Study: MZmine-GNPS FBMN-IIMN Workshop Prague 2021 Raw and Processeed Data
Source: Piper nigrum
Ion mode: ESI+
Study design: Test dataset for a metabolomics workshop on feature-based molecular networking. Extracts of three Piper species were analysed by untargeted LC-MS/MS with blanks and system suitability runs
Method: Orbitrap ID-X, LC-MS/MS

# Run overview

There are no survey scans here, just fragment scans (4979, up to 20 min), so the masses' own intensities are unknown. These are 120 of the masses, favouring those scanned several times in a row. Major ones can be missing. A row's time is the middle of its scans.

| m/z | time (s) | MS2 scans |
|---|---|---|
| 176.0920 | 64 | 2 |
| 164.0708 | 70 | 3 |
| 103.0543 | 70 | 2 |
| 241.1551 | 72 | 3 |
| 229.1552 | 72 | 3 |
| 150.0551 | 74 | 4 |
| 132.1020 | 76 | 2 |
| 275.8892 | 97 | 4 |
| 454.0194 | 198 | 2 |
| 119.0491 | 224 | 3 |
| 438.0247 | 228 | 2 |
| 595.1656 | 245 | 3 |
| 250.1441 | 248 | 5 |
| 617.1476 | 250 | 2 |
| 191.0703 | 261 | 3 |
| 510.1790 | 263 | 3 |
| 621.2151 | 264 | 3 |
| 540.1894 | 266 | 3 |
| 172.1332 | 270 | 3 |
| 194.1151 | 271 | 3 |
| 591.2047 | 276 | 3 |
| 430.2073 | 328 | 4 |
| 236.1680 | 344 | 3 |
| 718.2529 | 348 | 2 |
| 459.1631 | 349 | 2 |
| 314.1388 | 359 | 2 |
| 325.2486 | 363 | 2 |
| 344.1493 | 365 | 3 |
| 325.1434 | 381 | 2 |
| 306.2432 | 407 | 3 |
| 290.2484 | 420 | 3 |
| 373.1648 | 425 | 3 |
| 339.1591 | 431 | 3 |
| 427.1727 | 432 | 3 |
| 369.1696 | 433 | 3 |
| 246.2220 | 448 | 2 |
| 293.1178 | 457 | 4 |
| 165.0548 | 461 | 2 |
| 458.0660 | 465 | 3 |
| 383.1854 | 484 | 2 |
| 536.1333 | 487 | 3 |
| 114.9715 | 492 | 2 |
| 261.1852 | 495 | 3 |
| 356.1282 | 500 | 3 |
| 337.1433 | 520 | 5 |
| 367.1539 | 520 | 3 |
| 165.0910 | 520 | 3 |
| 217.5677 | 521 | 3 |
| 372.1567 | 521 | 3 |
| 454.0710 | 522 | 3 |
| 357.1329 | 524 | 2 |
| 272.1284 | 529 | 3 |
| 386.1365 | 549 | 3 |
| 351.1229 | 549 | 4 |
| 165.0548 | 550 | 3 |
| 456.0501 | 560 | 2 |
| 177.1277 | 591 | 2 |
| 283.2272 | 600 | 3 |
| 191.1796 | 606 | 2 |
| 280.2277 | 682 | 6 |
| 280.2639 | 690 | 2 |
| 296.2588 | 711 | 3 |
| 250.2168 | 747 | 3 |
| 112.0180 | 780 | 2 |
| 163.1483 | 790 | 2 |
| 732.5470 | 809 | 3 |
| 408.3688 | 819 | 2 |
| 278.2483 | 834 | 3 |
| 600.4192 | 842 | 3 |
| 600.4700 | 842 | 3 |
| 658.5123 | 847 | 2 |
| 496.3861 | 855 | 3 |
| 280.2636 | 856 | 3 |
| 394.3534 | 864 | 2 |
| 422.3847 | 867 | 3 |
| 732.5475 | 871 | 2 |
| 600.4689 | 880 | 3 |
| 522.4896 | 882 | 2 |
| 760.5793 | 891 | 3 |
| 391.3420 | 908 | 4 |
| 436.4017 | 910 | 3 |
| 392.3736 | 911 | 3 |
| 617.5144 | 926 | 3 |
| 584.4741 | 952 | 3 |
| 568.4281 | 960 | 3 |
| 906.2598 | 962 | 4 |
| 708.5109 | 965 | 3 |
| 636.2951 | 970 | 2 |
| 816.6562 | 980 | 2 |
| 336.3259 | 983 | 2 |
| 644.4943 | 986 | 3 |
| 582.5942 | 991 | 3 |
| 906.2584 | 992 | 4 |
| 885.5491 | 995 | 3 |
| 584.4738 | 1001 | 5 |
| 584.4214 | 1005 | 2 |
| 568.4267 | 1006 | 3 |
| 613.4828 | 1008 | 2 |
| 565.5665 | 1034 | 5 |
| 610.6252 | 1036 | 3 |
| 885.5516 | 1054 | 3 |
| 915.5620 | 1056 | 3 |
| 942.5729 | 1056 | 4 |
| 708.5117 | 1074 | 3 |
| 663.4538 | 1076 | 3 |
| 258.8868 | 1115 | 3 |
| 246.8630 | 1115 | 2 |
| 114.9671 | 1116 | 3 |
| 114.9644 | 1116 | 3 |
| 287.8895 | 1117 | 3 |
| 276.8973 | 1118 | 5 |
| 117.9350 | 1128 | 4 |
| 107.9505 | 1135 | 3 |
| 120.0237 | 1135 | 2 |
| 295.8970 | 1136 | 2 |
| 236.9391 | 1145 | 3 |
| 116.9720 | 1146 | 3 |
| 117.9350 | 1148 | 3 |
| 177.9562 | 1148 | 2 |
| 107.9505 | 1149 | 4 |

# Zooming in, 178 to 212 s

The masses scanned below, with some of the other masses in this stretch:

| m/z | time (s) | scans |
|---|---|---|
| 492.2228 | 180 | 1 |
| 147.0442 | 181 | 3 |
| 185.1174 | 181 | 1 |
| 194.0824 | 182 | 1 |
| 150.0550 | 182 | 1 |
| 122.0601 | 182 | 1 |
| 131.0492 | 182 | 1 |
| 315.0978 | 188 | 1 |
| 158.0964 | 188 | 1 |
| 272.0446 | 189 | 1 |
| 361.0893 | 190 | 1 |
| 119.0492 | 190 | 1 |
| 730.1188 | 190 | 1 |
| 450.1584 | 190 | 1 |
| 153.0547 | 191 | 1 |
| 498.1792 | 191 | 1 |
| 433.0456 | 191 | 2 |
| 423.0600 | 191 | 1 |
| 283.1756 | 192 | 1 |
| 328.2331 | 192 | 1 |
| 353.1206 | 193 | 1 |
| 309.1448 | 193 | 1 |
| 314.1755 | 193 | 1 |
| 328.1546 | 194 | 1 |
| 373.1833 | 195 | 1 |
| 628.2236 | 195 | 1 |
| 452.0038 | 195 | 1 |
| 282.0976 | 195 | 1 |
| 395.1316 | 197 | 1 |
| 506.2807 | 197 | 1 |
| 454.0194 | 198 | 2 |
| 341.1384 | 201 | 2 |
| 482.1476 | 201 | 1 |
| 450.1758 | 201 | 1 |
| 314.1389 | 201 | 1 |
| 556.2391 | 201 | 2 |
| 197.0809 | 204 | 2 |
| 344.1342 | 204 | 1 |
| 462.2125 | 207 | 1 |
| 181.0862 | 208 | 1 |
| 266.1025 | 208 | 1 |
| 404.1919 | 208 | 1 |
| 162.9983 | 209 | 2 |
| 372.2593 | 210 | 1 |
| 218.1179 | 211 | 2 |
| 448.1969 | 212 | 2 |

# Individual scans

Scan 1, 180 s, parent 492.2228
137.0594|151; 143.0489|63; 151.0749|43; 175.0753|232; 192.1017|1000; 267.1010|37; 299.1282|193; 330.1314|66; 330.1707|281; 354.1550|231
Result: Ion C25H34NO9+, likely [M+H]+ of C25H33NO9; structure open. Confidence 1.00. Class: Isoquinolines and derivatives.
Fragment ions: m/z 137.0594 C8H9O2+; m/z 143.0489 C10H7O+; m/z 151.0749 C9H11O2+; m/z 175.0753 C11H11O2+; m/z 192.1017 C11H14NO2+; m/z 330.1314 C18H20NO5+; m/z 354.1550 C17H24NO7+

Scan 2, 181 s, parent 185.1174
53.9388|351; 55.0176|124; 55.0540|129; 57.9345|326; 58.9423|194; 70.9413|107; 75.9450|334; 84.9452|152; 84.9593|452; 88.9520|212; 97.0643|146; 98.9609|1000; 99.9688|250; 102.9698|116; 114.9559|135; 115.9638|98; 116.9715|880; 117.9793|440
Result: Ion formula probably C10H17O3+. This spectrum alone may not be enough to confirm it. Much of the strong signal is not assigned to this ion.

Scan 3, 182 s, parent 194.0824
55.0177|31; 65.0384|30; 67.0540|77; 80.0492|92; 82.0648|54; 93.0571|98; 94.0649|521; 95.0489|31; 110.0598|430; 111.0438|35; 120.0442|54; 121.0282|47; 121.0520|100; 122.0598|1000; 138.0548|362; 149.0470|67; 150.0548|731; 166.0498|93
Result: Composition C10H12NO3+; not identified further. Confidence 0.99.
Fragment ions: m/z 67.0540 C5H7+; m/z 80.0492 C5H6N+; m/z 82.0648 C5H8N+; m/z 94.0649 C6H8N+; m/z 110.0598 C6H8NO+ (C4H4O2 lost); m/z 120.0442 C7H6NO+ (C3H6O2 lost); m/z 121.0282 C7H5O2+ (C3H7NO lost); m/z 121.0520 C7H7NO+•; m/z 122.0598 C7H8NO+ (C3H4O2 lost); m/z 138.0548 C7H8NO2+ (C3H4O lost); m/z 150.0548 C8H8NO2+ (C2H4O lost); m/z 166.0498 C8H8NO3+ (C2H4 lost)

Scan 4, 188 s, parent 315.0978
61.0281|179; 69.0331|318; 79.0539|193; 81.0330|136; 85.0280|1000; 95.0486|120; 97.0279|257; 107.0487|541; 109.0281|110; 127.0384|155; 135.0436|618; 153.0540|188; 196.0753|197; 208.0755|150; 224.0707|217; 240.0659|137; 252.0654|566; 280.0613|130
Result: Ion C16H15N2O5+, likely [M+H]+ of C16H14N2O5; structure open. Confidence 0.73.
Fragment ions: m/z 61.0281 C2H5O2+; m/z 69.0331 C4H5O+; m/z 79.0539 C6H7+; m/z 81.0330 C5H5O+; m/z 85.0280 C4H5O2+; m/z 95.0486 C6H7O+; m/z 97.0279 C5H5O2+; m/z 107.0487 C7H7O+; m/z 109.0281 C6H5O2+; m/z 127.0384 C6H7O3+; m/z 135.0436 C8H7O2+; m/z 153.0540 C8H9O3+; m/z 196.0753 C13H10NO+; m/z 208.0755 C14H10NO+; m/z 224.0707 C14H10NO2+ (C2H5NO3 lost); m/z 252.0654 C15H10NO3+ (CH5NO2 lost)

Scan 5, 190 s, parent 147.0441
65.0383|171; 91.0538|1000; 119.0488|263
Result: Composition C9H7O2+; not identified further. Possibly formed in the source. Confidence 1.00.
Fragment ions: m/z 65.0383 C5H5+ (C4H2O2 lost); m/z 91.0538 C7H7+ (C2O2 lost); m/z 119.0488 C8H7O+ (CO lost)

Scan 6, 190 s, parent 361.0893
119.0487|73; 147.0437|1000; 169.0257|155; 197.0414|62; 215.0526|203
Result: Level 3: C16H18O8 | [M+Na]+ | 1,3,4-trihydroxy-5-[(E)-3-(4-hydroxyphenyl)prop-2-enoyl]oxycyclohexane-1-carboxylic acid or isomer | O=C(C=Cc1ccc(O)cc1)OC1CC(O)(C(=O)O)CC(O)C1O. (Organic oxygen compounds > Organooxygen compounds).
Fragment ions: m/z 119.0487 C8H7O+; m/z 147.0437 C9H7O2+; m/z 169.0257 C9H6NaO2+; m/z 197.0414 C7H10NaO5+; m/z 215.0526 C7H12NaO6+

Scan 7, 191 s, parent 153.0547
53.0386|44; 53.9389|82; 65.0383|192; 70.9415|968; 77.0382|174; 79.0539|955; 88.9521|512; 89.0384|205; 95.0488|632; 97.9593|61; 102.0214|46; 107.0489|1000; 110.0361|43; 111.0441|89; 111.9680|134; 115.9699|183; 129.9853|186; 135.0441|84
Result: Ion C8H9O3+, likely [M+H]+ of C8H8O3; structure open. Confidence 0.98.
Fragment ions: m/z 53.0386 C4H5+; m/z 65.0383 C5H5+ (C3H4O3 lost); m/z 77.0382 C6H5+ (C2H4O3 lost); m/z 79.0539 C6H7+ (C2H2O3 lost); m/z 89.0384 C7H5+ (CH2O2 + H2O lost); m/z 95.0488 C6H7O+ (C2H2O2 lost); m/z 107.0489 C7H7O+ (CH2O2 lost); m/z 111.0441 C6H7O2+ (C2H2O lost); m/z 135.0441 C8H7O2+ (H2O lost)
Structure candidates for C8H8O3 [M+H]+, most likely first: 0.47 2',3'-Dihydroxyacetophenone, CC(=O)c1cccc(O)c1O; 0.16 2',4'-dihydroxyacetophenone, CC(=O)c1ccc(O)cc1O; 0.05 2,6-dihydroxyacetophenone, CC(=O)c1c(O)cccc1O; 0.04 3',4'-Dihydroxyacetophenone, CC(=O)c1ccc(O)c(O)c1; 0.04 5-acetyl-6-methylpyran-2-one, CC(=O)c1ccc(=O)oc1C; 0.24 none of these

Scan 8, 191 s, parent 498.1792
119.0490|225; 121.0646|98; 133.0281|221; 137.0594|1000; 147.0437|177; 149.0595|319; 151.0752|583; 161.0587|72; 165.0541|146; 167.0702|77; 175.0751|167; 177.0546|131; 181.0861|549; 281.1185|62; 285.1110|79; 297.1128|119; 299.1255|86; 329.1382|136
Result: Ion formula probably C26H29ClN3O5+. Confidence 0.51.
Fragment ions: m/z 119.0490 C8H7O+; m/z 121.0646 C8H9O+; m/z 133.0281 C8H5O2+; m/z 137.0594 C8H9O2+; m/z 147.0437 C9H7O2+; m/z 149.0595 C9H9O2+; m/z 151.0752 C9H11O2+; m/z 161.0587 C10H9O2+; m/z 165.0541 C9H9O3+; m/z 167.0702 C9H11O3+; m/z 175.0751 C11H11O2+; m/z 177.0546 C10H9O3+; m/z 181.0861 C10H13O3+; m/z 285.1110 C17H17O4+; m/z 329.1382 C19H21O5+

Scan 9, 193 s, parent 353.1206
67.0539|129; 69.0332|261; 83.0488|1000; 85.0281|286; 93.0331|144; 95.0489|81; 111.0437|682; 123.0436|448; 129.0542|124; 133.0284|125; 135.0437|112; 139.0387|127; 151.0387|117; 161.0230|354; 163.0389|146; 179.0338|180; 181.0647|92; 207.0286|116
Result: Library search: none. Ranked ion formulas (unconfirmed): C15H22NaO8+ 0.24. By mass alone: 139.0387 C7H7O3+, 129.0542 C6H9O3+, 123.0436 C7H7O2+, 111.0437 C6H7O2+, 95.0489 C6H7O+, 93.0331 C6H5O+, 85.0281 C4H5O2+, 83.0488 C5H7O+, 69.0332 C4H5O+, 67.0539 C5H7+.

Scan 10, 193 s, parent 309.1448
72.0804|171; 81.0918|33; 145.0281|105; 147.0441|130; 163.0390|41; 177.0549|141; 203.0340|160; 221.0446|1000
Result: Ion C15H21N2O5+, likely [M+H]+ of C15H20N2O5; structure open. Confidence 0.94.
Fragment ions: m/z 72.0804 C4H10N+; m/z 145.0281 C9H5O2+; m/z 147.0441 C9H7O2+; m/z 163.0390 C9H7O3+; m/z 177.0549 C10H9O3+; m/z 221.0446 C11H9O5+ (C4H12N2 lost)

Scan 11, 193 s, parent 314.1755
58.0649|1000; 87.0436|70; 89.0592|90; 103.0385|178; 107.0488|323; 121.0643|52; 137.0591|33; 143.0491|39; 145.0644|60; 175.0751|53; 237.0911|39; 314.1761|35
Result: [M]+, C19H24NO3, COc1cc2c(cc1O)CC[N+](C)(C)C2Cc1ccc(O)cc1, Lotusine [level 2] Alternative with the same formula: Magnocurarine (COc1cc2c(cc1O)C(Cc1ccc(O)cc1)[N+](C)(C)CC2). Class: Organoheterocyclic compounds > Isoquinolines and derivatives.
Fragment ions: m/z 58.0649 C3H8N+; m/z 107.0488 C7H7O+; m/z 121.0643 C8H9O+; m/z 137.0591 C8H9O2+; m/z 143.0491 C10H7O+; m/z 145.0644 C10H9O+; m/z 175.0751 C11H11O2+; m/z 237.0911 C16H13O2+; m/z 314.1761 precursor

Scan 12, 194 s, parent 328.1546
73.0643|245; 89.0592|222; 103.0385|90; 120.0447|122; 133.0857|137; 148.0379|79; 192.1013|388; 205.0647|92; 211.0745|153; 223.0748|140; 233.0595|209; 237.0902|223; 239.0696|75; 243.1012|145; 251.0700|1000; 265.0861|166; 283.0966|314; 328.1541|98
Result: Composition C19H22NO4+; not identified further. Confidence 1.00.
Fragment ions: m/z 73.0643 C4H9O+; m/z 103.0385 C4H7O3+; m/z 120.0447 C7H6NO+; m/z 148.0379 C8H6NO2+; m/z 192.1013 C11H14NO2+; m/z 211.0745 C14H11O2+; m/z 223.0748 C15H11O2+; m/z 233.0595 C16H9O2+; m/z 237.0902 C16H13O2+ (C3H9NO2 lost); m/z 239.0696 C15H11O3+ (C4H11NO lost); m/z 243.1012 C15H15O3+ (C4H7NO lost); m/z 251.0700 C16H11O3+; m/z 265.0861 C17H13O3+; m/z 283.0966 C17H15O4+ (C2H7N lost); m/z 328.1541 precursor

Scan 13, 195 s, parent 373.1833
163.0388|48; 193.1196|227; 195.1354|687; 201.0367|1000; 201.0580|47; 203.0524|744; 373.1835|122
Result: Ion C16H30NaO8+, likely [M+Na]+ of C16H30O8; structure open. Confidence 1.00. Class: Fatty Acyls.
Fragment ions: m/z 163.0388 C9H7O3+; m/z 193.1196 C10H18NaO2+; m/z 195.1354 C10H20NaO2+; m/z 201.0367 C6H10NaO6+; m/z 203.0524 C6H12NaO6+; m/z 373.1835 precursor

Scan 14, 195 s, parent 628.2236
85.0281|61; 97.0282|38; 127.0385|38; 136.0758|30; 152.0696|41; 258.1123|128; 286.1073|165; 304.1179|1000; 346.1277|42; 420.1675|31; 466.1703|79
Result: Ion C28H38NO15+, likely [M+H]+ of C28H37NO15; structure open. Confidence 0.96.
Fragment ions: m/z 85.0281 C4H5O2+; m/z 152.0696 C8H10NO2+; m/z 258.1123 C15H16NO3+; m/z 286.1073 C16H16NO4+; m/z 304.1179 C16H18NO5+; m/z 346.1277 C18H20NO6+; m/z 466.1703 C22H28NO10+

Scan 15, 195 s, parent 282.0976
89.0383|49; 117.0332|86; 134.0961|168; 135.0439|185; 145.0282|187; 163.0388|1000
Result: Ion C13H16NO6+, likely [M+H]+ of C13H15NO6; structure open. Confidence 0.94.
Fragment ions: m/z 89.0383 C7H5+; m/z 117.0332 C8H5O+; m/z 134.0961 C9H12N+; m/z 135.0439 C8H7O2+; m/z 145.0282 C9H5O2+; m/z 163.0388 C9H7O3+
Structure candidates for C13H15NO6 [M+H]+, most likely first: 0.11 O-Caffeoylhomoserine, NC(CCOC(=O)C=Cc1ccc(O)c(O)c1)C(=O)O; 0.05 CC(O)C(NC(=O)C=Cc1ccc(O)c(O)c1)C(=O)O (in silico); 0.84 none of these

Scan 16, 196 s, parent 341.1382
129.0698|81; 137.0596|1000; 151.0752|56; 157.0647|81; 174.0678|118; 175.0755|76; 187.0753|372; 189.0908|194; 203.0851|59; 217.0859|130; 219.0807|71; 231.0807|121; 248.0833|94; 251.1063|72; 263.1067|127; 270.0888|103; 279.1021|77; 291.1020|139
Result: Composition C20H21O5+; not identified further. Confidence 1.00.
Fragment ions: m/z 129.0698 C10H9+; m/z 137.0596 C8H9O2+; m/z 151.0752 C9H11O2+; m/z 157.0647 C11H9O+; m/z 174.0678 C11H10O2+•; m/z 175.0755 C11H11O2+; m/z 187.0753 C12H11O2+; m/z 189.0908 C12H13O2+; m/z 203.0851 C16H11+; m/z 217.0859 C13H13O3+; m/z 219.0807 C16H11O+; m/z 231.0807 C17H11O+; m/z 251.1063 C17H15O2+ (C3H6O3 lost); m/z 263.1067 C18H15O2+ (C2H6O3 lost); m/z 270.0888 C16H14O4+•

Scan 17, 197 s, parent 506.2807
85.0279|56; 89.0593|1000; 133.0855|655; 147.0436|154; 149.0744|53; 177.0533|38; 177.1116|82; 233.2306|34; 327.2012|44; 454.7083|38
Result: Ion C20H44NO13+, likely [M+NH4]+ of C20H40O13; structure open. Confidence 0.93. Class: Organooxygen compounds.
Fragment ions: m/z 85.0279 C4H5O2+; m/z 89.0593 C4H9O2+; m/z 133.0855 C6H13O3+; m/z 147.0436 C9H7O2+; m/z 177.1116 C8H17O4+; m/z 327.2012 C14H31O8+
Structure candidates for C20H40O13 [M+NH4]+, most likely first: 0.20 OCCOCCOCCOCCOCCOCCOCCOC1OC(CO)C(O)C(O)C1O (in silico); 0.80 none of these

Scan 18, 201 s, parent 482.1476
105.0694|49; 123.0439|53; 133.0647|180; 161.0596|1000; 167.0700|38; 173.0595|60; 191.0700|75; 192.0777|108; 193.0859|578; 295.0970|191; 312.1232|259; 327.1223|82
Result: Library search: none. No confident formula. By mass alone: 123.0439 C7H7O2+.

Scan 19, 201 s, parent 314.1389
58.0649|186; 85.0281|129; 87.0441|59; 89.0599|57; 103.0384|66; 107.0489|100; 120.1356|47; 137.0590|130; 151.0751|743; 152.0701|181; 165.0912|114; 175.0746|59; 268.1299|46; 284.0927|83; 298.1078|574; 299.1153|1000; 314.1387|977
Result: Ion C18H20NO4+, likely [M+H]+ of C18H19NO4; structure open. Confidence 0.71.
Fragment ions: m/z 58.0649 C3H8N+; m/z 85.0281 C4H5O2+; m/z 87.0441 C4H7O2+; m/z 103.0384 C4H7O3+; m/z 107.0489 C7H7O+; m/z 137.0590 C8H9O2+; m/z 151.0751 C9H11O2+; m/z 152.0701 C8H10NO2+; m/z 165.0912 C10H13O2+; m/z 175.0746 C11H11O2+; m/z 299.1153 C17H17NO4+•; m/z 314.1387 precursor

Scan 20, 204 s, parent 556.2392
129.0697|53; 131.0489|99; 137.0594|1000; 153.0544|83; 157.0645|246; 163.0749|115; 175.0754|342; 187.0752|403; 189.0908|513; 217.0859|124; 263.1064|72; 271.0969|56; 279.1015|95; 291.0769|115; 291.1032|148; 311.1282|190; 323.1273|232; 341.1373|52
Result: [M+NH4]+ of C26H34O12; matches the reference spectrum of c1cc(C(O)C2COC(c3ccc(OC4OC(CO)C(O)C(O)C4O)c(OC)c3)C2CO)cc(OC)c1O. Regioisomers cannot be ruled out by MS2. Class: Lignans, neolignans and related compounds / Lignan glycosides.
Fragment ions: m/z 129.0697 C10H9+; m/z 131.0489 C9H7O+; m/z 137.0594 C8H9O2+; m/z 153.0544 C8H9O3+; m/z 157.0645 C11H9O+; m/z 163.0749 C10H11O2+; m/z 175.0754 C11H11O2+; m/z 187.0752 C12H11O2+; m/z 189.0908 C12H13O2+; m/z 217.0859 C13H13O3+; m/z 263.1064 C18H15O2+; m/z 279.1015 C18H15O3+; m/z 291.1032 C22H13N+•

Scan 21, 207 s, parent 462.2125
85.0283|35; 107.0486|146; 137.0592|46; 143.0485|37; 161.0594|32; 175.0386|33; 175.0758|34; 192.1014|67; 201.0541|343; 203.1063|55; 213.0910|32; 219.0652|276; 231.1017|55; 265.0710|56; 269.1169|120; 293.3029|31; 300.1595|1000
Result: Ion C24H32NO8+, likely [M+H]+ of C24H31NO8; structure open. Confidence 0.98. Class: Isoquinolines and derivatives.
Fragment ions: m/z 107.0486 C7H7O+; m/z 137.0592 C8H9O2+; m/z 192.1014 C11H14NO2+; m/z 201.0541 C12H9O3+; m/z 203.1063 C13H15O2+; m/z 219.0652 C12H11O4+; m/z 231.1017 C14H15O3+; m/z 269.1169 C17H17O3+; m/z 300.1595 C18H22NO3+

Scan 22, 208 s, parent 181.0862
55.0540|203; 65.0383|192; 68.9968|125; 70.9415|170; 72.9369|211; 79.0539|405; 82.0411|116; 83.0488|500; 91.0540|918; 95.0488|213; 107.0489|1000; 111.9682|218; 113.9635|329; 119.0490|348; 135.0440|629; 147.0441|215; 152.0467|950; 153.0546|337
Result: Ion C10H13O3+, likely [M+H]+ of C10H12O3; structure open. Confidence 0.94.
Fragment ions: m/z 55.0540 C4H7+; m/z 65.0383 C5H5+; m/z 68.9968 C3HO2+; m/z 79.0539 C6H7+; m/z 83.0488 C5H7O+ (C5H6O2 lost); m/z 91.0540 C7H7+ (C3H6O3 lost); m/z 95.0488 C6H7O+ (C4H6O2 lost); m/z 107.0489 C7H7O+ (C3H6O2 lost); m/z 119.0490 C8H7O+ (C2H6O2 lost); m/z 135.0440 C8H7O2+ (C2H6O lost); m/z 147.0441 C9H7O2+; m/z 152.0467 C8H8O3+•; m/z 153.0546 C8H9O3+ (C2H4 lost)

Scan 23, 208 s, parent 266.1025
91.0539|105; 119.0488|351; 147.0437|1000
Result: Composition C13H16NO5+; not identified further. Confidence 0.99.
Fragment ions: m/z 91.0539 C7H7+; m/z 119.0488 C8H7O+; m/z 147.0437 C9H7O2+

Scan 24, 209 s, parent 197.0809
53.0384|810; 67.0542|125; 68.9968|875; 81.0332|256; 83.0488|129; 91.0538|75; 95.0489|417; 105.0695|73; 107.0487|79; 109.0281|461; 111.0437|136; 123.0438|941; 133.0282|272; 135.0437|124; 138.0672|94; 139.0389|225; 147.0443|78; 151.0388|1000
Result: Ion C10H13O4+, likely [M+H]+ of C10H12O4; structure open. Confidence 0.73.
Fragment ions: m/z 53.0384 C4H5+; m/z 67.0542 C5H7+; m/z 68.9968 C3HO2+; m/z 81.0332 C5H5O+; m/z 83.0488 C5H7O+; m/z 91.0538 C7H7+; m/z 95.0489 C6H7O+; m/z 105.0695 C8H9+ (C2H4O4 lost); m/z 107.0487 C7H7O+ (C3H6O3 lost); m/z 109.0281 C6H5O2+ (C4H8O2 lost); m/z 111.0437 C6H7O2+ (C4H6O2 lost); m/z 123.0438 C7H7O2+ (C3H6O2 lost); m/z 133.0282 C8H5O2+; m/z 135.0437 C8H7O2+ (C2H6O2 lost); m/z 139.0389 C7H7O3+ (C3H6O lost); m/z 147.0443 C9H7O2+; m/z 151.0388 C8H7O3+ (C2H6O lost)

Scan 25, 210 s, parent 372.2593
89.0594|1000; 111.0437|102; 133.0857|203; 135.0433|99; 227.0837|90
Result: Ion formula probably C16H38NO8+. Confidence 0.59.
Fragment ions: m/z 89.0594 C4H9O2+; m/z 111.0437 C6H7O2+; m/z 133.0857 C6H13O3+; m/z 135.0433 C8H7O2+

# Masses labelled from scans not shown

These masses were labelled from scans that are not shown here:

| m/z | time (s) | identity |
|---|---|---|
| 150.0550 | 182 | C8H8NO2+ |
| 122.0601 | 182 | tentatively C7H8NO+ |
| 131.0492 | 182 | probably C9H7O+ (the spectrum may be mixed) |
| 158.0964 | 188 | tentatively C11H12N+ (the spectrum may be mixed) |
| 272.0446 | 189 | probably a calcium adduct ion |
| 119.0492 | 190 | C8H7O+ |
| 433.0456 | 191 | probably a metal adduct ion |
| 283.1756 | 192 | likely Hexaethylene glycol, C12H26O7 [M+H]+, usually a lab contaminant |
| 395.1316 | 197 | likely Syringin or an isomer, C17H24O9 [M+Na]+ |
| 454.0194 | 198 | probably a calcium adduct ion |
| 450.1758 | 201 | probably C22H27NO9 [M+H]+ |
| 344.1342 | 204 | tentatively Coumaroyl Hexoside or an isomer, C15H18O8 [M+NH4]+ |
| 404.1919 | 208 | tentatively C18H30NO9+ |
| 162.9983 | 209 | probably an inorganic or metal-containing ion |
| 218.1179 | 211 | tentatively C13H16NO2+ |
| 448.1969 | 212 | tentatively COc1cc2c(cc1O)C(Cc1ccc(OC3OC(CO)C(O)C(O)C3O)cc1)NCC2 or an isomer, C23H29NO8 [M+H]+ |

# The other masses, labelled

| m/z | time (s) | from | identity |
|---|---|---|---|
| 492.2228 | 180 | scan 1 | probably C25H33NO9 [M+H]+ |
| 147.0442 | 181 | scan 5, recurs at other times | C9H7O2+ (perhaps background, or a peak's tail) |
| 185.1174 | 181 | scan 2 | tentatively C10H17O3+ (the spectrum may be mixed) |
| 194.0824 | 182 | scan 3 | C10H12NO3+ |
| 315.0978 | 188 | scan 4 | probably C16H14N2O5 [M+H]+ |
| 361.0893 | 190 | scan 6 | tentatively 1,3,4-trihydroxy-5-[(E)-3-(4-hydroxyphenyl)prop-2-enoyl]oxycyclohexane-1-carboxylic acid or an isomer, C16H18O8 [M+Na]+ |
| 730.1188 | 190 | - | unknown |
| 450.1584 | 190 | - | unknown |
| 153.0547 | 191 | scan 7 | probably C8H8O3 [M+H]+ |
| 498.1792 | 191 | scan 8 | tentatively C26H29ClN3O5+ |
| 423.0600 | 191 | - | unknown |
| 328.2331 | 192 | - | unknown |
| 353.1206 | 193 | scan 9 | unknown |
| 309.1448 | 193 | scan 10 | probably C15H20N2O5 [M+H]+ |
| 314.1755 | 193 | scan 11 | putatively Lotusine or an isomer, C19H24NO3 [M]+ |
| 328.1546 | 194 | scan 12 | C19H22NO4+ |
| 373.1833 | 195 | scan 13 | probably C16H30O8 [M+Na]+ |
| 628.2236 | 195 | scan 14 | probably C28H37NO15 [M+H]+ |
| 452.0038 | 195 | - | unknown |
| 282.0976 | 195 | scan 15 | probably C13H15NO6 [M+H]+ |
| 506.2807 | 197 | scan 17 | probably C20H40O13 [M+NH4]+ |
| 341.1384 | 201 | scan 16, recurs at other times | C20H21O5+ (perhaps background, or a peak's tail) |
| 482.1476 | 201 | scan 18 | unknown |
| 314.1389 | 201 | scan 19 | probably C18H19NO4 [M+H]+ |
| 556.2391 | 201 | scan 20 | putatively COc1cc(C(O)C2COC(c3ccc(OC4OC(CO)C(O)C(O)C4O)c(OC)c3)C2CO)ccc1O or an isomer, C26H34O12 [M+NH4]+ |
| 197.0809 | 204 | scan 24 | probably C10H12O4 [M+H]+ |
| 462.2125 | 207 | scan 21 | probably C24H31NO8 [M+H]+ |
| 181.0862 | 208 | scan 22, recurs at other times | probably C10H12O3 [M+H]+ (perhaps background, or a peak's tail) |
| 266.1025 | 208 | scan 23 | C13H16NO5+ |
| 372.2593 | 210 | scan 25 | tentatively C16H38NO8+ |